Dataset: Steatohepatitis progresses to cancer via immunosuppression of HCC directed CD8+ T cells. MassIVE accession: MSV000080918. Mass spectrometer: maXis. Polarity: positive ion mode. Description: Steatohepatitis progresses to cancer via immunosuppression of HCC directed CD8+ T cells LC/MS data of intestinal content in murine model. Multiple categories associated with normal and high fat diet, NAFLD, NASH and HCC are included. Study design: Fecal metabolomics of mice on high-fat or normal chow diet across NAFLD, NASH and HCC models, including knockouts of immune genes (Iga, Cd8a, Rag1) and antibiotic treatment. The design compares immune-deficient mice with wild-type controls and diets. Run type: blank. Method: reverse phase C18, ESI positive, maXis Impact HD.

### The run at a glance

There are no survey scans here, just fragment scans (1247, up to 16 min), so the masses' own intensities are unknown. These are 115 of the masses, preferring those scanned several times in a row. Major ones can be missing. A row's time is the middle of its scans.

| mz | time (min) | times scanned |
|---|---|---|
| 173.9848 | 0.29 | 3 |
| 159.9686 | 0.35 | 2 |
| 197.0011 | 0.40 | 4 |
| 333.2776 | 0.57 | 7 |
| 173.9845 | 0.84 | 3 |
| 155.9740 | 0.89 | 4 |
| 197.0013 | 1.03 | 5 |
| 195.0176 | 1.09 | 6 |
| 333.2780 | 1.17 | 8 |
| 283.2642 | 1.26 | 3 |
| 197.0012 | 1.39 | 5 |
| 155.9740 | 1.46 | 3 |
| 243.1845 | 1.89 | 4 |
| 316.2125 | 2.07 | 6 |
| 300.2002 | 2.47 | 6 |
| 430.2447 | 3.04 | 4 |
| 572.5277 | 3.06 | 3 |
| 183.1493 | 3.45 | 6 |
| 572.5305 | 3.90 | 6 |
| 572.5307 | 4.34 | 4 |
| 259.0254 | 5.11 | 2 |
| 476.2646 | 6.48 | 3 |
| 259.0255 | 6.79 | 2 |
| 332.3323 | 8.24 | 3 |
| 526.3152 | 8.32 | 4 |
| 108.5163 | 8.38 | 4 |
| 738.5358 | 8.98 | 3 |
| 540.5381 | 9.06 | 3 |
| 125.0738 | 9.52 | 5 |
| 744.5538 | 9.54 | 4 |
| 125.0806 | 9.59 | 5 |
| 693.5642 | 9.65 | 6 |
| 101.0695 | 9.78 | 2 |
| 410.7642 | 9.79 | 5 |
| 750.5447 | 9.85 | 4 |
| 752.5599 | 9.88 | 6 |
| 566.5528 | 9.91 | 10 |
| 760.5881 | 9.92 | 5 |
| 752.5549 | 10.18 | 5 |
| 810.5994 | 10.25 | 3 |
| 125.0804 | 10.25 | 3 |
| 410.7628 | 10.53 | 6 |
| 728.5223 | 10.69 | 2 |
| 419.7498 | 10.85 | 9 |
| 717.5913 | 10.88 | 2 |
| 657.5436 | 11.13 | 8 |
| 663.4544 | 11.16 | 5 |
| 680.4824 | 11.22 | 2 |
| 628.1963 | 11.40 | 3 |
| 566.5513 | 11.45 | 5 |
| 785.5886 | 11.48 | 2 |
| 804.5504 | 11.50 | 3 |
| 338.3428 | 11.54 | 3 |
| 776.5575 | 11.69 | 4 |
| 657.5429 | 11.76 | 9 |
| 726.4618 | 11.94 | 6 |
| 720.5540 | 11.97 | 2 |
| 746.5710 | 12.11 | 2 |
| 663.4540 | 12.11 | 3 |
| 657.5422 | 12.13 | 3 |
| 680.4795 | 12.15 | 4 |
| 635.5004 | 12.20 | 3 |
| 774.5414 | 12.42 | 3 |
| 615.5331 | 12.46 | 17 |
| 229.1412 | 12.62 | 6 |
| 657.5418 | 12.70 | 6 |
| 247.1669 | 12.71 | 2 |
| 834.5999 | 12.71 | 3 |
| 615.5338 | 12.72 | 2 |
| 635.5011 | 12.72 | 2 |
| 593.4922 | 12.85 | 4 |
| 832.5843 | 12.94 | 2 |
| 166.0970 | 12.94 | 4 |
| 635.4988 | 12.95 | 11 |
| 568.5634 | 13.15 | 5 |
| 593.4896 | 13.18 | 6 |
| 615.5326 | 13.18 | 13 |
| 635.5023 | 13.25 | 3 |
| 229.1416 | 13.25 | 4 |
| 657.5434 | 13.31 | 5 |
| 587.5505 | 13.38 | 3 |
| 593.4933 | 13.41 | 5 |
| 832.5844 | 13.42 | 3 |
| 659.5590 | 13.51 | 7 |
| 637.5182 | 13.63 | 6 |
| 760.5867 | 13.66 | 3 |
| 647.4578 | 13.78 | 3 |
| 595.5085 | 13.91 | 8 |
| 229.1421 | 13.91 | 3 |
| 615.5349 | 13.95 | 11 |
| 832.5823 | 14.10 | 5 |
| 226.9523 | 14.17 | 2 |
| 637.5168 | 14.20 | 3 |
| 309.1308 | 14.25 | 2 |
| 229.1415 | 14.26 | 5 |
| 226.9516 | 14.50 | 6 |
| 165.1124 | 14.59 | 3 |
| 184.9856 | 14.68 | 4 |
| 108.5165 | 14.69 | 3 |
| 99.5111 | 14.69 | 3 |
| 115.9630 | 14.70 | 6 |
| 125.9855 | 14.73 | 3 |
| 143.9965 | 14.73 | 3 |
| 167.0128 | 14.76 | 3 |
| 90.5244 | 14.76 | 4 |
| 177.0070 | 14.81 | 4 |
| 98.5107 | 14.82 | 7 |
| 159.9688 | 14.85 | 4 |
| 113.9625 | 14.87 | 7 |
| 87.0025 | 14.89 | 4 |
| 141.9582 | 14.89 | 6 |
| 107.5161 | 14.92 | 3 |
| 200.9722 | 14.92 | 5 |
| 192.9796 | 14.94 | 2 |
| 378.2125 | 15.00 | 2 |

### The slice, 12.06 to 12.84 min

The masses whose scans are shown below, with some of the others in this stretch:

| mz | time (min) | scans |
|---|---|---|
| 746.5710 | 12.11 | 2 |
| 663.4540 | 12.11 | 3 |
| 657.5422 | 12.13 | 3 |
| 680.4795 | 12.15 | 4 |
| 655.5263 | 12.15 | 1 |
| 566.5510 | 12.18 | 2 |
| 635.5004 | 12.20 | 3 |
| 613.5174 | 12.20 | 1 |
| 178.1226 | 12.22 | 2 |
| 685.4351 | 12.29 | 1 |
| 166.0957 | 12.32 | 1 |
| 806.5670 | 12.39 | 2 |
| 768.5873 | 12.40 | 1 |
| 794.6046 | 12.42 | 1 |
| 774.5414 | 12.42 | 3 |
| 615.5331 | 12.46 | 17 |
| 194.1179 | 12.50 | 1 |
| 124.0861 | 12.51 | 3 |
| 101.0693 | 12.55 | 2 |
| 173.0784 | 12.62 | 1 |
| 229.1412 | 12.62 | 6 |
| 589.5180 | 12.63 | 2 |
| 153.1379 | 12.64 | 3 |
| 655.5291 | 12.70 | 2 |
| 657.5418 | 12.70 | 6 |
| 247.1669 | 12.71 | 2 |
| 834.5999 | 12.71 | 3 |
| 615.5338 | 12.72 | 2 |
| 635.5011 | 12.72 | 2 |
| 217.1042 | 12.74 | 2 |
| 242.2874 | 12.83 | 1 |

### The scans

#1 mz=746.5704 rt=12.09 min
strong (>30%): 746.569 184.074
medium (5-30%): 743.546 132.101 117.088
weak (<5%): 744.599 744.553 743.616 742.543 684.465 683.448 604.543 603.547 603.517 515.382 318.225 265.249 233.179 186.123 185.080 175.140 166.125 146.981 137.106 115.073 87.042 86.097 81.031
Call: Ion C41H81NO8P+, likely [M+H]+ of C41H80NO8P; structure open. Estimated probability 0.98. Class: Glycerophospholipids.
Peak formulas, by exact mass:
- m/z 746.569 C41H81NO8P+ precursor
- m/z 132.101 C6H14NO2+

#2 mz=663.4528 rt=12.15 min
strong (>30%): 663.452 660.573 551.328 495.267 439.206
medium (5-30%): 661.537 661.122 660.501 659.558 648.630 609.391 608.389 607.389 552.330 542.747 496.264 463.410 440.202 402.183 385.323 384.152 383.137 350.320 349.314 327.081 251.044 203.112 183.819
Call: Tentatively Tris(2,4-di-tert-butylphenyl)phosphate, CC(C)(C)c1ccc(OP(=O)(Oc2ccc(C(C)(C)C)cc2C(C)(C)C)Oc2ccc(C(C)(C)C)cc2C(C)(C)C)c(C(C)(C)C)c1 or a related isomer (C42H63O4P, [M+H]+). Estimated probability 0.57. Class: Organic phosphoric acids and derivatives.
Ranked candidates for C42H63O4P [M+H]+:
- 0.43 Tris(2,4-di-tert-butylphenyl)phosphate, CC(C)(C)c1ccc(OP(=O)(Oc2ccc(C(C)(C)C)cc2C(C)(C)C)Oc2ccc(C(C)(C)C)cc2C(C)(C)C)c(C(C)(C)C)c1
- 0.03 tris(2,6-ditert-butylphenyl) phosphate, CC(C)(C)c1cccc(C(C)(C)C)c1OP(=O)(Oc1c(C(C)(C)C)cccc1C(C)(C)C)Oc1c(C(C)(C)C)cccc1C(C)(C)C
- 0.54 other
Peak formulas, by exact mass:
- m/z 663.452 C42H64O4P+ precursor
- m/z 607.389 C38H56O4P+
- m/z 551.328 C34H48O4P+
- m/z 495.267 C30H40O4P+
- m/z 439.206 C26H32O4P+
- m/z 383.137 C22H24O4P+
- m/z 251.044 C12H12O4P+

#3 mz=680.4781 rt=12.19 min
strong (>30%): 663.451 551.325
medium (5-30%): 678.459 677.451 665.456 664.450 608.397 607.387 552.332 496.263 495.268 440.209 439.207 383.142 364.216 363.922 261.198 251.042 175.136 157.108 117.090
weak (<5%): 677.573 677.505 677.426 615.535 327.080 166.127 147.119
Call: Comes out with scan 2, and the two masses fit one molecule, C42H63O4P, as [M+H]+ there and [M+NH4]+ here. That would make the ion C42H67NO4P+.
Peak formulas, by exact mass:
- m/z 664.450 C41H63NO4P+
- m/z 663.451 C42H64O4P+
- m/z 607.387 C38H56O4P+
- m/z 551.325 C34H48O4P+
- m/z 496.263 C29H39NO4P+
- m/z 495.268 C30H40O4P+
- m/z 439.207 C26H32O4P+
- m/z 383.142 C22H24O4P+

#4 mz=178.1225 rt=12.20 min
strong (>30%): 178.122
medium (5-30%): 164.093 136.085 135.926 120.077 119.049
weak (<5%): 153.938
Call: Composition C11H16NO+; not identified further. A better scan would help confirm this.

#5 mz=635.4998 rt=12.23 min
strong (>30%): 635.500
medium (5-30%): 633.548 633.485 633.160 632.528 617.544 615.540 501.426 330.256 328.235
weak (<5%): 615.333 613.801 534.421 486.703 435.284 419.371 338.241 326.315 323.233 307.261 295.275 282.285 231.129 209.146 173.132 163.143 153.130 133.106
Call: Best ion formula, uncertain: C40H68NaO4+. A better scan would help confirm this.

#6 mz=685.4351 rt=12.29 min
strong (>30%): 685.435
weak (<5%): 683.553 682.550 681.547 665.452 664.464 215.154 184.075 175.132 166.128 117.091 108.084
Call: Composition C42H63NaO4P+; not identified further. This ion alone may not settle the call.

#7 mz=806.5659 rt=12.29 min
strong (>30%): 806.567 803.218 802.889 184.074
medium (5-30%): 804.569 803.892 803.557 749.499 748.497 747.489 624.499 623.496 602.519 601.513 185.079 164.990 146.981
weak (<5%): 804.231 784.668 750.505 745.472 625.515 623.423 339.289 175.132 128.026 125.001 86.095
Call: Ion C46H81NO8P+, likely [M+H]+ of C46H80NO8P; structure open. Estimated probability 0.81. Class: Glycerophospholipids.
Peak formulas, by exact mass:
- m/z 806.567 C46H81NO8P+ precursor
- m/z 750.505 C42H73NO8P+
- m/z 748.497 C42H71NO8P+
- m/z 747.489 C43H72O8P+
- m/z 184.074 C5H15NO4P+
- m/z 86.095 C5H12N+

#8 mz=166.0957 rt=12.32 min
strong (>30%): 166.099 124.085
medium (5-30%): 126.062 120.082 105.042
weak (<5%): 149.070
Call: Composition C8H12N3O+; not identified further. A better scan would help confirm this.

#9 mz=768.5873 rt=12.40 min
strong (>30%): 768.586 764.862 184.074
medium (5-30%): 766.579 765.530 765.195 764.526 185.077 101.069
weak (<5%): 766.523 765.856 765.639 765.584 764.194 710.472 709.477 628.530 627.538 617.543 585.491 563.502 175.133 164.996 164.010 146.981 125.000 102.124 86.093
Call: Best ion formula, uncertain: C44H83NO7P+. Estimated probability 0.88. Class: Glycerophospholipids. A better scan would help confirm this.

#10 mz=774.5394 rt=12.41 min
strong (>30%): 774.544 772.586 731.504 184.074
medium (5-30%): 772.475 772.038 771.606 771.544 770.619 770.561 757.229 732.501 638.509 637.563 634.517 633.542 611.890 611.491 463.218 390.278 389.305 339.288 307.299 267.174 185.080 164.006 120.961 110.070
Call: Best ion formula, uncertain: C45H77NO7P+. Estimated probability 0.75. Class: Glycerophospholipids. A better scan would help confirm this.
Peak formulas, by exact mass:
- m/z 774.544 C45H77NO7P+ precursor
- m/z 732.501 C42H71NO7P+
- m/z 731.504 C43H72O7P+
- m/z 389.305 C25H41O3+
- m/z 339.288 C21H39O3+
- m/z 307.299 C21H39O+
- m/z 185.080 C9H13O4+

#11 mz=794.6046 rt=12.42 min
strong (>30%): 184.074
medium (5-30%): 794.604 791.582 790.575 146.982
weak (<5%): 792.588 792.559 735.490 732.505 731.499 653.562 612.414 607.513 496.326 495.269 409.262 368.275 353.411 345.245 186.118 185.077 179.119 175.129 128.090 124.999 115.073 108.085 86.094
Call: Best ion formula, uncertain: C46H85NO7P+. Estimated probability 0.63. Class: Glycerophospholipids.
Peak formulas, by exact mass:
- m/z 794.604 C46H85NO7P+ precursor
- m/z 124.999 C2H6O4P+

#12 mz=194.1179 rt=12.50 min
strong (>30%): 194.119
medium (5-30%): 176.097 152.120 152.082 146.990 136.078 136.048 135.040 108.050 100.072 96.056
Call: Best ion formula, uncertain: C11H16NO2+. This spectrum alone may not be enough to confirm it.

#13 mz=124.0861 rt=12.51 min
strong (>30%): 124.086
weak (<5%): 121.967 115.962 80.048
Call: Composition C6H10N3+; not identified further. A better scan would help confirm this.

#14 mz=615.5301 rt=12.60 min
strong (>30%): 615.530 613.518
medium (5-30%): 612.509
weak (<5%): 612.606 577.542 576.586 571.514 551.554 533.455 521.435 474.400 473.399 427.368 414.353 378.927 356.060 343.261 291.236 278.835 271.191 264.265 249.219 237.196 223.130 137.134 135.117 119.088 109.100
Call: Best ion formula, uncertain: C40H71O4+. A better scan would help confirm this.

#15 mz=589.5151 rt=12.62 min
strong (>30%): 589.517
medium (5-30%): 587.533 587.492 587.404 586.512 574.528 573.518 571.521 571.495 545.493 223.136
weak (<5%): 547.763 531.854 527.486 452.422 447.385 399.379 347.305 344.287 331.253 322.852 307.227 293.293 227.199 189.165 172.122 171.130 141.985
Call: Best ion formula, uncertain: C38H69O4+. A better scan would help confirm this.

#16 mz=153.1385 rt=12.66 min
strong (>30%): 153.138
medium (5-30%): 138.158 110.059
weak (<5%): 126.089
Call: Best ion formula, uncertain: C9H17N2+. A better scan would help confirm this.

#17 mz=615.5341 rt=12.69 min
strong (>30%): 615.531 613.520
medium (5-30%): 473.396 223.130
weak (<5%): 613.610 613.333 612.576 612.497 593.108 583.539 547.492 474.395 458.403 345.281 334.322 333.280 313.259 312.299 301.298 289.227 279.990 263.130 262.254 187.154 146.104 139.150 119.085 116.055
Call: Best ion formula, uncertain: C40H71O4+. A better scan would help confirm this.

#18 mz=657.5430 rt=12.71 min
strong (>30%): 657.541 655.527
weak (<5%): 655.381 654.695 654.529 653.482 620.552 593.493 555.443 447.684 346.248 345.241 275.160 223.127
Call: Best ion formula, uncertain: C40H74NaO5+. A better scan would help confirm this.

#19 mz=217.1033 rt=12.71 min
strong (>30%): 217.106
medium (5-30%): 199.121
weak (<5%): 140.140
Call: Likely inorganic or metal-containing ion. A better scan would help confirm this. Estimated probability 0.63.

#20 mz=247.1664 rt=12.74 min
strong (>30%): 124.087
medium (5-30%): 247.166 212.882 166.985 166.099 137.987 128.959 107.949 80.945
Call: Best ion formula, uncertain: C12H19N6+. A better scan would help confirm this. Estimated probability 0.90.
Peak formulas, by exact mass:
- m/z 247.166 C12H19N6+ precursor
- m/z 124.087 C6H10N3+

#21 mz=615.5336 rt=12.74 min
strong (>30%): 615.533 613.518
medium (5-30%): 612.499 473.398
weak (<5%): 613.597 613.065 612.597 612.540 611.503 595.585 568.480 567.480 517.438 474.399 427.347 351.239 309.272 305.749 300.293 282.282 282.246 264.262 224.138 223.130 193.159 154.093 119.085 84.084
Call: Best ion formula, uncertain: C40H71O4+. A better scan would help confirm this.

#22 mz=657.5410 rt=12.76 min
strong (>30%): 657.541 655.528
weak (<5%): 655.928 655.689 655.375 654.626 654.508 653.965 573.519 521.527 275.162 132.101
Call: Composition C40H74NaO5+; not identified further.

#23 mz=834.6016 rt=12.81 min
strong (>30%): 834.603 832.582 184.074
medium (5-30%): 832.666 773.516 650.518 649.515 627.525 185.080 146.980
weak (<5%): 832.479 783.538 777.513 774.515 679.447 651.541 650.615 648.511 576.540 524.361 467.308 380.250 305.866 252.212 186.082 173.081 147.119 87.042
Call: Ion C48H85NO8P+, likely [M+H]+ of C48H84NO8P; structure open. Estimated probability 0.95. Class: Glycerophospholipids.
Peak formulas, by exact mass:
- m/z 834.603 C48H85NO8P+ precursor
- m/z 467.308 C23H48O7P+
- m/z 87.042 C4H7O2+

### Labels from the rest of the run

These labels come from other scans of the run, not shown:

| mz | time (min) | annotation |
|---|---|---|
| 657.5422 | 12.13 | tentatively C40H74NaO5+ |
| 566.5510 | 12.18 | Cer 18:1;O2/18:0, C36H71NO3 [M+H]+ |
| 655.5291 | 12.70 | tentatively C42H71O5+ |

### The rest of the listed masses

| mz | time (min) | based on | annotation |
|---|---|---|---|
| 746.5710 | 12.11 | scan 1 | probably C41H80NO8P [M+H]+ |
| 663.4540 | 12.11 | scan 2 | tentatively Tris(2,4-di-tert-butylphenyl)phosphate or an isomer, C42H63O4P [M+H]+, usually a lab contaminant |
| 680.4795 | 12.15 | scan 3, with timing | probably [M+NH4]+ of the molecule that gives 663.4540 (tentatively Tris(2,4-di-tert-butylphenyl)phosphate or an isomer), usually a lab contaminant |
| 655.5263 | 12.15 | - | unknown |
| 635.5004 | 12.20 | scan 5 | tentatively C40H68NaO4+ |
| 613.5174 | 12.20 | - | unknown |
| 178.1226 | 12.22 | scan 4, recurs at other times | probably C11H16NO+ (perhaps background, or a peak's tail) |
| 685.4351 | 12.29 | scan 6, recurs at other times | probably C42H63NaO4P+ (perhaps background, or a peak's tail) |
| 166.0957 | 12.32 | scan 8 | probably C8H12N3O+ |
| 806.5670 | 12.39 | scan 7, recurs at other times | probably C46H80NO8P [M+H]+ (perhaps background, or a peak's tail) |
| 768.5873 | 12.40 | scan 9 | tentatively C44H83NO7P+ |
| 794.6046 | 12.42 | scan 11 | tentatively C46H85NO7P+ |
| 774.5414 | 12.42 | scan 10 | tentatively C45H77NO7P+ |
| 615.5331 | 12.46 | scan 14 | tentatively C40H71O4+ |
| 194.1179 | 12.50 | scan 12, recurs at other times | tentatively C11H16NO2+ (perhaps background, or a peak's tail) |
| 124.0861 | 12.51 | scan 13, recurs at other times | probably C6H10N3+ (perhaps background, or a peak's tail) |
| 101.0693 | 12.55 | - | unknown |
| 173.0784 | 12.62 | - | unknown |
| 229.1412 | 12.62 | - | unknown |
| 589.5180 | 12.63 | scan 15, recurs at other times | tentatively C38H69O4+ (perhaps background, or a peak's tail) |
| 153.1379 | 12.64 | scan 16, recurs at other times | tentatively C9H17N2+ (perhaps background, or a peak's tail) |
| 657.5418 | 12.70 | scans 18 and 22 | tentatively C40H74NaO5+ |
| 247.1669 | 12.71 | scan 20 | tentatively C12H19N6+ |
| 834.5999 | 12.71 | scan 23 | probably C48H84NO8P [M+H]+ |
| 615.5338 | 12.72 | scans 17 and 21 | tentatively C40H71O4+ |
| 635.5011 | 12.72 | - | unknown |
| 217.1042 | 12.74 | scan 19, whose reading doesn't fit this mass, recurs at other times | unknown (perhaps background, or a peak's tail) |
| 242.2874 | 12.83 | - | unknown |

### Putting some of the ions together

- At 12.11 min, 2 masses probably come from one molecule, tentatively Tris(2,4-di-tert-butylphenyl)phosphate or an isomer (C42H63O4P), usually a lab contaminant: 663.4540 [M+H]+ and 680.4795 [M+NH4]+.